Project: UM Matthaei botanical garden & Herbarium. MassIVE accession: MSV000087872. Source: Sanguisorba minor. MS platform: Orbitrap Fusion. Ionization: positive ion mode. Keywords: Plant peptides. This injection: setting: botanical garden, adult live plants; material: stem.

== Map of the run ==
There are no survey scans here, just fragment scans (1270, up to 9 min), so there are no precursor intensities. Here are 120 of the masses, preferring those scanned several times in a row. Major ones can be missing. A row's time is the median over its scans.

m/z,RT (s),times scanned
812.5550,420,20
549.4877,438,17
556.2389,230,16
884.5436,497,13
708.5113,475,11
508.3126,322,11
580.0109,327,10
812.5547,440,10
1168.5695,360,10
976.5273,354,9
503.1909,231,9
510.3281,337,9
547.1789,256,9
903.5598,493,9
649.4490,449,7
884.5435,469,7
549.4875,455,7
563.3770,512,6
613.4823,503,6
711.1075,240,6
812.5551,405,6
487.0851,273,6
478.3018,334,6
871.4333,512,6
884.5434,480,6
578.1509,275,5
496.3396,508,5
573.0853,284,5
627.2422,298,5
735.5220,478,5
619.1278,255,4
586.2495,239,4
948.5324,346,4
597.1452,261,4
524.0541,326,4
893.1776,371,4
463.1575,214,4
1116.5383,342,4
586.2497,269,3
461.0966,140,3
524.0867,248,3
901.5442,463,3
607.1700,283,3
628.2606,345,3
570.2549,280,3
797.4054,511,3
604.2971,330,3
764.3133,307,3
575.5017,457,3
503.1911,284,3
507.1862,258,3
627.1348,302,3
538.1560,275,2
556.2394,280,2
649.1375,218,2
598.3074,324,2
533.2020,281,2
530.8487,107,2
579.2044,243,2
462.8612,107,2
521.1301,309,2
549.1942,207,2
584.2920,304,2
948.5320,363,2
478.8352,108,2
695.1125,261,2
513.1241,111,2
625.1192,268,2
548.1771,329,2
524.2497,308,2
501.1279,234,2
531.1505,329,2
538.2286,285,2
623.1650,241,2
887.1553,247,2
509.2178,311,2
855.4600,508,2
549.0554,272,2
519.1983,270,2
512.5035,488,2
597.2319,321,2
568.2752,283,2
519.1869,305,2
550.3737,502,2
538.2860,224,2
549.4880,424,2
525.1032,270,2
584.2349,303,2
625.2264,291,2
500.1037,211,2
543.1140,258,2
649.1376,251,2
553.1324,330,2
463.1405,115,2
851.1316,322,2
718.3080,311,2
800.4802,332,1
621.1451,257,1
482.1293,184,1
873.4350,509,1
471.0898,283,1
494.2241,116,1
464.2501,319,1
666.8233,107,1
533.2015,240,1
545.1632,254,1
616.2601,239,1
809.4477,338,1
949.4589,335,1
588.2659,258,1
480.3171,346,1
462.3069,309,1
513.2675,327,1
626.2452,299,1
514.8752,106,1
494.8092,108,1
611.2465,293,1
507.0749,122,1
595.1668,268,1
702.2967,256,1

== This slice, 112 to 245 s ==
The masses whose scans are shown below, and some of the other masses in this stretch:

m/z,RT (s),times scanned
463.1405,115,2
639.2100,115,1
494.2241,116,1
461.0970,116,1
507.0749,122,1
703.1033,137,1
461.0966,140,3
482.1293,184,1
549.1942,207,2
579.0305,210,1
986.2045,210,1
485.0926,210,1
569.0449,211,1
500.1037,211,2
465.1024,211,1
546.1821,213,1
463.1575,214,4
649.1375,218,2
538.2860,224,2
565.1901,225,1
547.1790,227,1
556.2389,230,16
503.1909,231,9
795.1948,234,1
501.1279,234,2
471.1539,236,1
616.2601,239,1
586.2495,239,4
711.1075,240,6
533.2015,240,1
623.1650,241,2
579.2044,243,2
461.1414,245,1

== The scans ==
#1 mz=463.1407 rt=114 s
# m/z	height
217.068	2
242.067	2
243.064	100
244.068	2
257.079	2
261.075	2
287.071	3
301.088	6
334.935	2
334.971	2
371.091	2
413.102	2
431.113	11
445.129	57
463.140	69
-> Best ion formula, uncertain: C17H28NaO13+. Another ion of the same compound would help confirm this. Estimated probability 0.61.
Fragment ions:
- 301.088 = C11H18NaO8+
- 463.140 = C17H28NaO13+ (precursor)

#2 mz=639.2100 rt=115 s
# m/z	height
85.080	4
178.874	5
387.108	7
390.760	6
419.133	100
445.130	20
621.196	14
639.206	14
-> Tentative formulas, best first: C30H36FO14+, score 0.68; C33H35O13+, score 0.14; C31H37ClN2NaO9+, score 0.11. If right, neutral C30H35FO14, [M+H]+. Under C30H36FO14+: peaks explained: 621.196 C30H34FO13+, 445.130 C23H22FO8+. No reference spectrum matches.

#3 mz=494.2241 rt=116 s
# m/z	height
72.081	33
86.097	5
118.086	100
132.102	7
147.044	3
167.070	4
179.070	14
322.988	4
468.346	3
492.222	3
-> Small ions: 118.086 C5H12NO2+, 86.097 C5H12N+, 72.081 C4H10N+. Tentative formulas, best first: C21H36NO12+, score 0.86. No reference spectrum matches.

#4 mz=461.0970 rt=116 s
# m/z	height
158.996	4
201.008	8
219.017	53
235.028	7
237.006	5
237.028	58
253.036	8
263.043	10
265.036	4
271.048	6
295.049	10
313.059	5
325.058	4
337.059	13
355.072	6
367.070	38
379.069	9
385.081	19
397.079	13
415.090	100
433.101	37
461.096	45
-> Reads as metal adduct ion. Estimated probability 0.84.

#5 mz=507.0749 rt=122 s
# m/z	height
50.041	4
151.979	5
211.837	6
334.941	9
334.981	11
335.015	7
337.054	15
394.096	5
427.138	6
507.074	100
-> Ion formula C20H20NaO14+; adduct and structure open. A better scan would help confirm this.

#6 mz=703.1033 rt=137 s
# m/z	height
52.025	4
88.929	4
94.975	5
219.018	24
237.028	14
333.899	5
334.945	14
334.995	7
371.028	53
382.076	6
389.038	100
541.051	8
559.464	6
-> Tentative formulas, best first: C29H29NaO17P+, score 0.35; C24H33O20P2+, score 0.23. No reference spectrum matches.

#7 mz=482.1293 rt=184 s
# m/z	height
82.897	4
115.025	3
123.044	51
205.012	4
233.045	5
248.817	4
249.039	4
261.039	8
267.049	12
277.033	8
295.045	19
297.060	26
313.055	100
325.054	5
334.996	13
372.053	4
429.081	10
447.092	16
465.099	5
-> C21H24NO12+; most likely C21H20O12 as [M+NH4]+. No structure assigned. Estimated probability 0.99. Likely class: Flavonoids.
Fragment ions:
- 123.044 = C7H7O2+
- 233.045 = C12H9O5+
- 249.039 = C12H9O6+
- 261.039 = C13H9O6+
- 267.049 = C12H11O7+
- 295.045 = C13H11O8+
- 297.060 = C13H13O8+
- 313.055 = C13H13O9+
- 325.054 = C14H13O9+
- 429.081 = C21H17O10+ loss of 2 H2O + NH3
- 447.092 = C21H19O11+ loss of H2O + NH3

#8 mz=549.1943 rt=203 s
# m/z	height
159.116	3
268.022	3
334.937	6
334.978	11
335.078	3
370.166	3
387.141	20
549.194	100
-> Best ion formula, uncertain: C25H34NaO12+. Estimated probability 0.74.
Fragment ions:
- 159.116 = C12H15+
- 268.022 = C11H8O8+•
- 387.141 = C19H24NaO7+
- 549.194 = C25H34NaO12+ (precursor)

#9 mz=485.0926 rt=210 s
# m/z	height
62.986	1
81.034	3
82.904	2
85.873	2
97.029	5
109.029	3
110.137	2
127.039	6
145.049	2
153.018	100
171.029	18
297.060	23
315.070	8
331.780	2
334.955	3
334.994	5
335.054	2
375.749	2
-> [3,4,5-trihydroxy-6-(3,4,5-trihydroxybenzoyl)oxyoxan-2-yl]methyl 3,4,5-trihydroxybenzoate, C20H20O14, [M+H]+, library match (level 2). SMILES O=C(OCC1OC(OC(=O)c2cc(O)c(O)c(O)c2)C(O)C(O)C1O)c1cc(O)c(O)c(O)c1 Regioisomers cannot be ruled out by MS2. Belongs to Phenylpropanoids and polyketides > Tannins.
Fragment ions:
- 81.034 = C5H5O+
- 97.029 = C5H5O2+
- 109.029 = C6H5O2+
- 127.039 = C6H7O3+
- 145.049 = C6H9O4+
- 153.018 = C7H5O4+
- 171.029 = C7H7O5+
- 297.060 = C13H13O8+
- 315.070 = C13H15O9+

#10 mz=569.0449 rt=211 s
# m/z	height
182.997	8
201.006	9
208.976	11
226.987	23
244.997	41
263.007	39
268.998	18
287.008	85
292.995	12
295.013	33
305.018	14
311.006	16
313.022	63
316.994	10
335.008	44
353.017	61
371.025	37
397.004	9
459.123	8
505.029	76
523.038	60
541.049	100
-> Mass differences fit CO to 541.049, CH2O2 to 523.038, CH2O2 + H2O to 505.029. No confident formula. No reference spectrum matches.

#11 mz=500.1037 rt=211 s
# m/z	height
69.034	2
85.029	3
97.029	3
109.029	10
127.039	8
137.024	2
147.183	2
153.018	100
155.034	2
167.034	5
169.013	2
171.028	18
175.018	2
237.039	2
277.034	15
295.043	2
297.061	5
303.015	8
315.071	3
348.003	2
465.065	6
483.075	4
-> C20H22NO14+; most likely C20H18O14 as [M+NH4]+. No structure assigned. Estimated probability 0.98.
Fragment ions:
- 109.029 = C6H5O2+
- 127.039 = C6H7O3+
- 153.018 = C7H5O4+
- 167.034 = C8H7O4+
- 171.028 = C7H7O5+
- 277.034 = C13H9O7+
- 297.061 = C13H13O8+
- 465.065 = C20H17O13+ loss of H2O + NH3

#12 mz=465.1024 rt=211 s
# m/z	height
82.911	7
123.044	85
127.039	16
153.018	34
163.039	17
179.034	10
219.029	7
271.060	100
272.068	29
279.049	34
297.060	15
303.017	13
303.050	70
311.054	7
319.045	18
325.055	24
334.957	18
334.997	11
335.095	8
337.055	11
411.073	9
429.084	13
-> Ion formula C21H21O12+; adduct and structure open. Estimated probability 1.00.
Fragment ions:
- 123.044 = C7H7O2+
- 127.039 = C6H7O3+
- 153.018 = C7H5O4+
- 163.039 = C9H7O3+
- 179.034 = C9H7O4+
- 219.029 = C11H7O5+
- 271.060 = C15H11O5+
- 272.068 = C15H12O5+•
- 279.049 = C13H11O7+
- 297.060 = C13H13O8+
- 303.050 = C15H11O7+
- 311.054 = C17H11O6+
- 319.045 = C15H11O8+
- 325.055 = C14H13O9+
- 337.055 = C15H13O9+
- 411.073 = C21H15O9+ loss of 3 H2O
- 429.084 = C21H17O10+ loss of 2 H2O

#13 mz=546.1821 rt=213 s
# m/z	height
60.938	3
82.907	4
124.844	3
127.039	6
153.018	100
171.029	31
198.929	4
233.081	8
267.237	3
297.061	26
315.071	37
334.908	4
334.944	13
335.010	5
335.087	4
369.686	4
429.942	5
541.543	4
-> C23H32NO14+; most likely C23H28O14 as [M+NH4]+. No structure assigned. Estimated probability 0.97.
Fragment ions:
- 127.039 = C6H7O3+
- 153.018 = C7H5O4+
- 171.029 = C7H7O5+
- 233.081 = C13H13O4+
- 297.061 = C13H13O8+
- 315.071 = C13H15O9+
Structure candidates for C23H28O14 [M+NH4]+, most likely first:
- Debenzoylgalloylpaeoniflorin, CC12CC3(O)OC(O1)C1(CO)C3CC21OC1OC(COC(=O)c2cc(O)c(O)c(O)c2)C(O)C(O)C1O (18%)
- COc1cc(C(O)C(CO)OC2OC(COC(=O)c3cc(O)c(O)c(O)c3)C(O)C(O)C2O)ccc1O (6%)
- CC12CC(O)C3CC1(OC1OC(COC(=O)c4cc(O)c(O)c(O)c4)C(O)C(O)C1O)C3(CO)C(=O)O2 (3%)
- none of these (73%)

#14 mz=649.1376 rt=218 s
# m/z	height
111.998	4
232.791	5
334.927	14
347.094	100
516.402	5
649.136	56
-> C27H30NaO17+; most likely C27H30O17 as [M+Na]+. No structure assigned. Estimated probability 0.70. Likely class: Flavonoids.
Fragment ions:
- 347.094 = C12H20NaO10+
- 649.136 = C27H30NaO17+ (precursor)
Structure candidates for C27H30O17 [M+Na]+, most likely first:
- Hypoletin 8-gentiobioside, O=c1cc(-c2ccc(O)c(O)c2)oc2c(OC3OC(COC4OC(CO)C(O)C(O)C4O)C(O)C(O)C3O)c(O)cc(O)c12 (6%)
- O=c1cc(-c2cc(O)c(O)c(OC3OC(COC4OC(CO)C(O)C(O)C4O)C(O)C(O)C3O)c2)oc2cc(O)cc(O)c12 (4%)
- O=c1cc(-c2ccc(O)c(O)c2)oc2cc(OC3OC(COC4OC(CO)C(O)C(O)C4O)C(O)C(O)C3O)c(O)c(O)c12 (3%)
- 6-hydroxyluteolin 7-O-laminaribioside, O=c1cc(-c2ccc(O)c(O)c2)oc2cc(OC3OC(CO)C(O)C(OC4OC(CO)C(O)C(O)C4O)C3O)c(O)c(O)c12 (3%)
- none of these (84%)

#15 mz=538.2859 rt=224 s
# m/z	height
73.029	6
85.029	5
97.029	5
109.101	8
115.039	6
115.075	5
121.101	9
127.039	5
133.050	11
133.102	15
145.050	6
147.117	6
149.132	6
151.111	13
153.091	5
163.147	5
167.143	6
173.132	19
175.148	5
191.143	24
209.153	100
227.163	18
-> C24H44NO12+; most likely C24H40O12 as [M+NH4]+. No structure assigned. Estimated probability 0.98.
Fragment ions:
- 73.029 = C3H5O2+
- 85.029 = C4H5O2+
- 97.029 = C5H5O2+
- 109.101 = C8H13+
- 115.039 = C5H7O3+
- 115.075 = C6H11O2+
- 121.101 = C9H13+
- 127.039 = C6H7O3+
- 133.050 = C5H9O4+
- 133.102 = C10H13+
- 145.050 = C6H9O4+
- 147.117 = C11H15+
- 149.132 = C11H17+
- 151.111 = C10H15O+
- 153.091 = C9H13O2+
- 167.143 = C11H19O+
- 173.132 = C13H17+
- 175.148 = C13H19+
- 191.143 = C13H19O+
- 209.153 = C13H21O2+
- 227.163 = C13H23O3+

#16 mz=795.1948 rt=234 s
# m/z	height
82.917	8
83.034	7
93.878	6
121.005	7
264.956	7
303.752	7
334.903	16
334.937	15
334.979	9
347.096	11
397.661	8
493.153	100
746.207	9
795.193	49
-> C33H40NaO21+; most likely C33H40O21 as [M+Na]+. No structure assigned. Estimated probability 0.77. Likely class: Flavonoids.
Fragment ions:
- 493.153 = C18H30NaO14+
- 795.193 = C33H40NaO21+ (precursor)
Structure candidates for C33H40O21 [M+Na]+, most likely first:
- quercetin-3-O-glc-1-3-rham-1-6-glucoside, CC1OC(OCC2OC(Oc3c(-c4ccc(O)c(O)c4)oc4cc(O)cc(O)c4c3=O)C(O)C(O)C2O)C(O)C(OC2OC(CO)C(O)C(O)C2O)C1O (15%)
- CC1OC(OCC2OC(Oc3c(-c4ccc(O)c(O)c4)oc4cc(O)cc(O)c4c3=O)C(O)C(O)C2OC2OC(CO)C(O)C(O)C2O)C(O)C(O)C1O (7%)
- CC1OC(Oc2c(-c3ccc(O)c(O)c3)oc3cc(O)cc(O)c3c2=O)C(O)C(O)C1OC1OC(COC2OC(CO)C(O)C(O)C2O)C(O)C(O)C1O (6%)
- Peruvianoside III, CC1OC(OCC2OC(Oc3c(-c4ccc(O)c(O)c4)oc4cc(O)cc(O)c4c3=O)C(OC3OC(CO)C(O)C(O)C3O)C(O)C2O)C(O)C(O)C1O (5%)
- Quercetin 3-(2G-rhamnosylgentiobioside), CC1OC(OC2C(Oc3c(-c4ccc(O)c(O)c4)oc4cc(O)cc(O)c4c3=O)OC(COC3OC(CO)C(O)C(O)C3O)C(O)C2O)C(O)C(O)C1O (3%)
- none of these (64%)

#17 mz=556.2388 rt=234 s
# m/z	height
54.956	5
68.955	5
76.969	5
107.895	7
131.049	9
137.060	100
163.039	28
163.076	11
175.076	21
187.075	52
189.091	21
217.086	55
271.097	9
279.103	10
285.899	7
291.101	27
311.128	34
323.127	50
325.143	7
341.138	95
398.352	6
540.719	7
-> COc1cc(C(O)C2COC(c3ccc(OC4OC(CO)C(O)C(O)C4O)c(OC)c3)C2CO)ccc1O or a close isomer (C26H34O12, [M+NH4]+). Estimated probability 0.92. Likely class: Lignan glycosides.
Fragment ions:
- 131.049 = C9H7O+
- 137.060 = C8H9O2+
- 163.039 = C9H7O3+
- 163.076 = C10H11O2+
- 175.076 = C11H11O2+
- 187.075 = C12H11O2+
- 189.091 = C12H13O2+
- 217.086 = C13H13O3+
- 271.097 = C16H15O4+
- 279.103 = C18H15O3+
- 291.101 = C19H15O3+
Structure candidates for C26H34O12 [M+NH4]+, most likely first:
- olivil 4-O-glucopyranoside, COc1cc(CC2(O)COC(c3ccc(OC4OC(CO)C(O)C(O)C4O)c(OC)c3)C2CO)ccc1O (8%)
- COc1cc(C(O)C2COC(c3ccc(OC4OC(CO)C(O)C(O)C4O)c(OC)c3)C2CO)ccc1O (8%)
- Olivil 4'-O-glucoside, COc1cc(C2OCC(O)(Cc3ccc(OC4OC(CO)C(O)C(O)C4O)c(OC)c3)C2CO)ccc1O (6%)
- COc1cc2c(cc1O)CC(O)(CO)C(CO)C2c1ccc(OC2OC(CO)C(O)C(O)C2O)c(OC)c1 (5%)
- Tanegoside (Not validated), COc1cc(C2OCC(C(OC3OC(CO)C(O)C(O)C3O)c3ccc(O)c(OC)c3)C2CO)ccc1O (4%)
- none of these (69%)

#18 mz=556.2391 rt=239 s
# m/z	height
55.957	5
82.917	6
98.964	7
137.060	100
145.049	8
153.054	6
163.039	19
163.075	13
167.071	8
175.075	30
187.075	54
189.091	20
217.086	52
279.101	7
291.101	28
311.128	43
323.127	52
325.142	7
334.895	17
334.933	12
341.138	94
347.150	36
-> COc1cc(C(O)C2COC(c3ccc(OC4OC(CO)C(O)C(O)C4O)c(OC)c3)C2CO)ccc1O or a close isomer (C26H34O12, [M+NH4]+). Estimated probability 0.91. Likely class: Lignan glycosides.
Fragment ions:
- 137.060 = C8H9O2+
- 145.049 = C6H9O4+
- 153.054 = C8H9O3+
- 163.039 = C9H7O3+
- 163.075 = C10H11O2+
- 167.071 = C9H11O3+
- 175.075 = C11H11O2+
- 187.075 = C12H11O2+
- 189.091 = C12H13O2+
- 217.086 = C13H13O3+
- 279.101 = C18H15O3+
- 291.101 = C19H15O3+
- 347.150 = C19H23O6+
Structure candidates for C26H34O12 [M+NH4]+, most likely first:
- olivil 4-O-glucopyranoside, COc1cc(CC2(O)COC(c3ccc(OC4OC(CO)C(O)C(O)C4O)c(OC)c3)C2CO)ccc1O (8%)
- COc1cc(C(O)C2COC(c3ccc(OC4OC(CO)C(O)C(O)C4O)c(OC)c3)C2CO)ccc1O (8%)
- Olivil 4'-O-glucoside, COc1cc(C2OCC(O)(Cc3ccc(OC4OC(CO)C(O)C(O)C4O)c(OC)c3)C2CO)ccc1O (6%)
- COc1cc2c(cc1O)CC(O)(CO)C(CO)C2c1ccc(OC2OC(CO)C(O)C(O)C2O)c(OC)c1 (5%)
- Tanegoside (Not validated), COc1cc(C2OCC(C(OC3OC(CO)C(O)C(O)C3O)c3ccc(O)c(OC)c3)C2CO)ccc1O (4%)
- none of these (69%)

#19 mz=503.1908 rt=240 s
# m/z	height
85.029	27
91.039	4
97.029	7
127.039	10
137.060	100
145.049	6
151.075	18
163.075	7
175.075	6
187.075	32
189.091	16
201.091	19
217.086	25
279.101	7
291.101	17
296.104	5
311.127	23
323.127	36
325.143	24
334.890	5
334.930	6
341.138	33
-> Appears at about the same time as scan 17, and together they fit one molecule, C26H34O12, as [M+NH4]+ there and [M+H-2H2O]+ here. The ion is then C26H31O10+.
Fragment ions:
- 85.029 = C4H5O2+
- 97.029 = C5H5O2+
- 127.039 = C6H7O3+
- 137.060 = C8H9O2+
- 145.049 = C6H9O4+
- 151.075 = C9H11O2+
- 163.075 = C10H11O2+
- 175.075 = C11H11O2+
- 187.075 = C12H11O2+
- 189.091 = C12H13O2+
- 201.091 = C13H13O2+
- 217.086 = C13H13O3+
- 279.101 = C18H15O3+
- 291.101 = C19H15O3+
- 311.127 = C19H19O4+
- 323.127 = C20H19O4+
- 325.143 = C20H21O4+
- 341.138 = C20H21O5+

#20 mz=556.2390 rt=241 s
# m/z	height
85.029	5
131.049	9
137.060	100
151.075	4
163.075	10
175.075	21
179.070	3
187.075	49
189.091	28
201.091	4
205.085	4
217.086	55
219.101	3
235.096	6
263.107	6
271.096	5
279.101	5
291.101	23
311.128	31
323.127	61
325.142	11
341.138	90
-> COc1cc(C(O)C2COC(c3ccc(OC4OC(CO)C(O)C(O)C4O)c(OC)c3)C2CO)ccc1O or a close isomer (C26H34O12, [M+NH4]+). Estimated probability 0.93. Likely class: Lignan glycosides.
Fragment ions:
- 85.029 = C4H5O2+
- 131.049 = C9H7O+
- 137.060 = C8H9O2+
- 151.075 = C9H11O2+
- 163.075 = C10H11O2+
- 175.075 = C11H11O2+
- 187.075 = C12H11O2+
- 189.091 = C12H13O2+
- 205.085 = C12H13O3+
- 217.086 = C13H13O3+
- 235.096 = C13H15O4+
- 263.107 = C18H15O2+
- 271.096 = C16H15O4+
- 279.101 = C18H15O3+
- 291.101 = C19H15O3+
Structure candidates for C26H34O12 [M+NH4]+, most likely first:
- olivil 4-O-glucopyranoside, COc1cc(CC2(O)COC(c3ccc(OC4OC(CO)C(O)C(O)C4O)c(OC)c3)C2CO)ccc1O (8%)
- COc1cc(C(O)C2COC(c3ccc(OC4OC(CO)C(O)C(O)C4O)c(OC)c3)C2CO)ccc1O (8%)
- Olivil 4'-O-glucoside, COc1cc(C2OCC(O)(Cc3ccc(OC4OC(CO)C(O)C(O)C4O)c(OC)c3)C2CO)ccc1O (6%)
- COc1cc2c(cc1O)CC(O)(CO)C(CO)C2c1ccc(OC2OC(CO)C(O)C(O)C2O)c(OC)c1 (5%)
- Tanegoside (Not validated), COc1cc(C2OCC(C(OC3OC(CO)C(O)C(O)C3O)c3ccc(O)c(OC)c3)C2CO)ccc1O (4%)
- none of these (69%)

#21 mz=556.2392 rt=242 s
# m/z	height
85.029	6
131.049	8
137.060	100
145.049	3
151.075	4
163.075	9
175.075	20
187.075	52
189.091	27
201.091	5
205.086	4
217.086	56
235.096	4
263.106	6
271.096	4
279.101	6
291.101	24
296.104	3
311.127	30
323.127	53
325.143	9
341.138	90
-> COc1cc(C(O)C2COC(c3ccc(OC4OC(CO)C(O)C(O)C4O)c(OC)c3)C2CO)ccc1O or a close isomer (C26H34O12, [M+NH4]+). Estimated probability 0.94. Likely class: Lignan glycosides.
Fragment ions:
- 85.029 = C4H5O2+
- 131.049 = C9H7O+
- 137.060 = C8H9O2+
- 151.075 = C9H11O2+
- 163.075 = C10H11O2+
- 175.075 = C11H11O2+
- 187.075 = C12H11O2+
- 189.091 = C12H13O2+
- 201.091 = C13H13O2+
- 205.086 = C12H13O3+
- 217.086 = C13H13O3+
- 235.096 = C13H15O4+
- 263.106 = C18H15O2+
- 279.101 = C18H15O3+
- 291.101 = C19H15O3+
Structure candidates for C26H34O12 [M+NH4]+, most likely first:
- olivil 4-O-glucopyranoside, COc1cc(CC2(O)COC(c3ccc(OC4OC(CO)C(O)C(O)C4O)c(OC)c3)C2CO)ccc1O (8%)
- COc1cc(C(O)C2COC(c3ccc(OC4OC(CO)C(O)C(O)C4O)c(OC)c3)C2CO)ccc1O (8%)
- Olivil 4'-O-glucoside, COc1cc(C2OCC(O)(Cc3ccc(OC4OC(CO)C(O)C(O)C4O)c(OC)c3)C2CO)ccc1O (6%)
- COc1cc2c(cc1O)CC(O)(CO)C(CO)C2c1ccc(OC2OC(CO)C(O)C(O)C2O)c(OC)c1 (5%)
- Tanegoside (Not validated), COc1cc(C2OCC(C(OC3OC(CO)C(O)C(O)C3O)c3ccc(O)c(OC)c3)C2CO)ccc1O (4%)
- none of these (69%)

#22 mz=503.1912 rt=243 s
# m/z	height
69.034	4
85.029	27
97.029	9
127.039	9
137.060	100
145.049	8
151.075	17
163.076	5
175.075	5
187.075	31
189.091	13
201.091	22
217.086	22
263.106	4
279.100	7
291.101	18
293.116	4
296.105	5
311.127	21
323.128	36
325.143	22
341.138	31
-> Elutes with scan 17, and together they fit one molecule, C26H34O12, as [M+NH4]+ there and [M+H-2H2O]+ here. The ion is then C26H31O10+.
Fragment ions:
- 85.029 = C4H5O2+
- 97.029 = C5H5O2+
- 127.039 = C6H7O3+
- 137.060 = C8H9O2+
- 145.049 = C6H9O4+
- 151.075 = C9H11O2+
- 163.076 = C10H11O2+
- 175.075 = C11H11O2+
- 187.075 = C12H11O2+
- 189.091 = C12H13O2+
- 201.091 = C13H13O2+
- 217.086 = C13H13O3+
- 263.106 = C18H15O2+
- 279.100 = C18H15O3+
- 291.101 = C19H15O3+
- 311.127 = C19H19O4+
- 323.128 = C20H19O4+
- 325.143 = C20H21O4+
- 341.138 = C20H21O5+

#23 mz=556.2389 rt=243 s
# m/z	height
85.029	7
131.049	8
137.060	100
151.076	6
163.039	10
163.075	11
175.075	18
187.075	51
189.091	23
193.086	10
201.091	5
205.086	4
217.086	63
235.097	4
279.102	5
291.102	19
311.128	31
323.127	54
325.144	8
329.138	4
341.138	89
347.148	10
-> COc1cc(C(O)C2COC(c3ccc(OC4OC(CO)C(O)C(O)C4O)c(OC)c3)C2CO)ccc1O or a close isomer (C26H34O12, [M+NH4]+). Estimated probability 0.92. Likely class: Lignan glycosides.
Fragment ions:
- 85.029 = C4H5O2+
- 131.049 = C9H7O+
- 137.060 = C8H9O2+
- 151.076 = C9H11O2+
- 163.039 = C9H7O3+
- 163.075 = C10H11O2+
- 175.075 = C11H11O2+
- 187.075 = C12H11O2+
- 189.091 = C12H13O2+
- 193.086 = C11H13O3+
- 201.091 = C13H13O2+
- 205.086 = C12H13O3+
- 217.086 = C13H13O3+
- 235.097 = C13H15O4+
- 279.102 = C18H15O3+
- 291.102 = C19H15O3+
- 347.148 = C19H23O6+
Structure candidates for C26H34O12 [M+NH4]+, most likely first:
- olivil 4-O-glucopyranoside, COc1cc(CC2(O)COC(c3ccc(OC4OC(CO)C(O)C(O)C4O)c(OC)c3)C2CO)ccc1O (8%)
- COc1cc(C(O)C2COC(c3ccc(OC4OC(CO)C(O)C(O)C4O)c(OC)c3)C2CO)ccc1O (8%)
- Olivil 4'-O-glucoside, COc1cc(C2OCC(O)(Cc3ccc(OC4OC(CO)C(O)C(O)C4O)c(OC)c3)C2CO)ccc1O (6%)
- COc1cc2c(cc1O)CC(O)(CO)C(CO)C2c1ccc(OC2OC(CO)C(O)C(O)C2O)c(OC)c1 (5%)
- Tanegoside (Not validated), COc1cc(C2OCC(C(OC3OC(CO)C(O)C(O)C3O)c3ccc(O)c(OC)c3)C2CO)ccc1O (4%)
- none of these (69%)

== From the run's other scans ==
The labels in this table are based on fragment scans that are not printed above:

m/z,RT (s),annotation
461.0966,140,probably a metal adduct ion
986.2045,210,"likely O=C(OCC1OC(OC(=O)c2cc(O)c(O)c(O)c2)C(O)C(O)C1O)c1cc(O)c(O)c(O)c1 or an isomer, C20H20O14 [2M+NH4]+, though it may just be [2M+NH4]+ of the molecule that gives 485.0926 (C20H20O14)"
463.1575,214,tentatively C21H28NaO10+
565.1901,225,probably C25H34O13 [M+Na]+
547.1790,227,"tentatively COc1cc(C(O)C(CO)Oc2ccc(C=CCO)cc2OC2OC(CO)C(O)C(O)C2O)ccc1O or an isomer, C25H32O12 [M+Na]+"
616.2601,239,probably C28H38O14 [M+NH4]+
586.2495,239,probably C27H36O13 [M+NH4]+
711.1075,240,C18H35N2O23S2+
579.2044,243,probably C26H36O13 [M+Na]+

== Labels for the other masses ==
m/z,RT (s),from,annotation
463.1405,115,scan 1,tentatively C17H28NaO13+
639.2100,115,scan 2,unlabelled
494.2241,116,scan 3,unlabelled
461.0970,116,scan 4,probably a metal adduct ion
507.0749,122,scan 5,probably C20H20NaO14+
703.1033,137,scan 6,unlabelled
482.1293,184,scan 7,probably C21H20O12 [M+NH4]+
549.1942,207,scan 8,tentatively C25H34NaO12+
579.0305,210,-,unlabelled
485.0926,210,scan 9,"putatively [3,4,5-trihydroxy-6-(3,4,5-trihydroxybenzoyl)oxyoxan-2-yl]methyl 3,4,5-trihydroxybenzoate or an isomer, C20H20O14 [M+H]+"
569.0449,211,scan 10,unlabelled
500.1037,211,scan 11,probably C20H18O14 [M+NH4]+
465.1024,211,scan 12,C21H21O12+
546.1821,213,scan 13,probably C23H28O14 [M+NH4]+
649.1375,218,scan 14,probably C27H30O17 [M+Na]+
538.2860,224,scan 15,probably C24H40O12 [M+NH4]+
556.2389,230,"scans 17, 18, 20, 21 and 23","COc1cc(C(O)C2COC(c3ccc(OC4OC(CO)C(O)C(O)C4O)c(OC)c3)C2CO)ccc1O or an isomer, C26H34O12 [M+NH4]+"
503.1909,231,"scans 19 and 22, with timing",probably [M+H-2H2O]+ of the molecule that gives 556.2389 (C26H34O12)
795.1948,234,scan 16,probably C33H40O21 [M+Na]+
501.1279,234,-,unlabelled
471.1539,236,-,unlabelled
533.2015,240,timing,probably [M+H-2H2O]+ of the molecule that gives 586.2495 (C27H36O13)
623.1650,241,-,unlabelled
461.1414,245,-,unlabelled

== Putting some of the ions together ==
- At 230 s, 2 masses probably come from one molecule, COc1cc(C(O)C2COC(c3ccc(OC4OC(CO)C(O)C(O)C4O)c(OC)c3)C2CO)ccc1O or an isomer (C26H34O12): 556.2389 [M+NH4]+ and 503.1909 [M+H-2H2O]+.
- At 239 s, 2 masses probably come from one molecule, C27H36O13: 586.2495 [M+NH4]+ and 533.2015 [M+H-2H2O]+.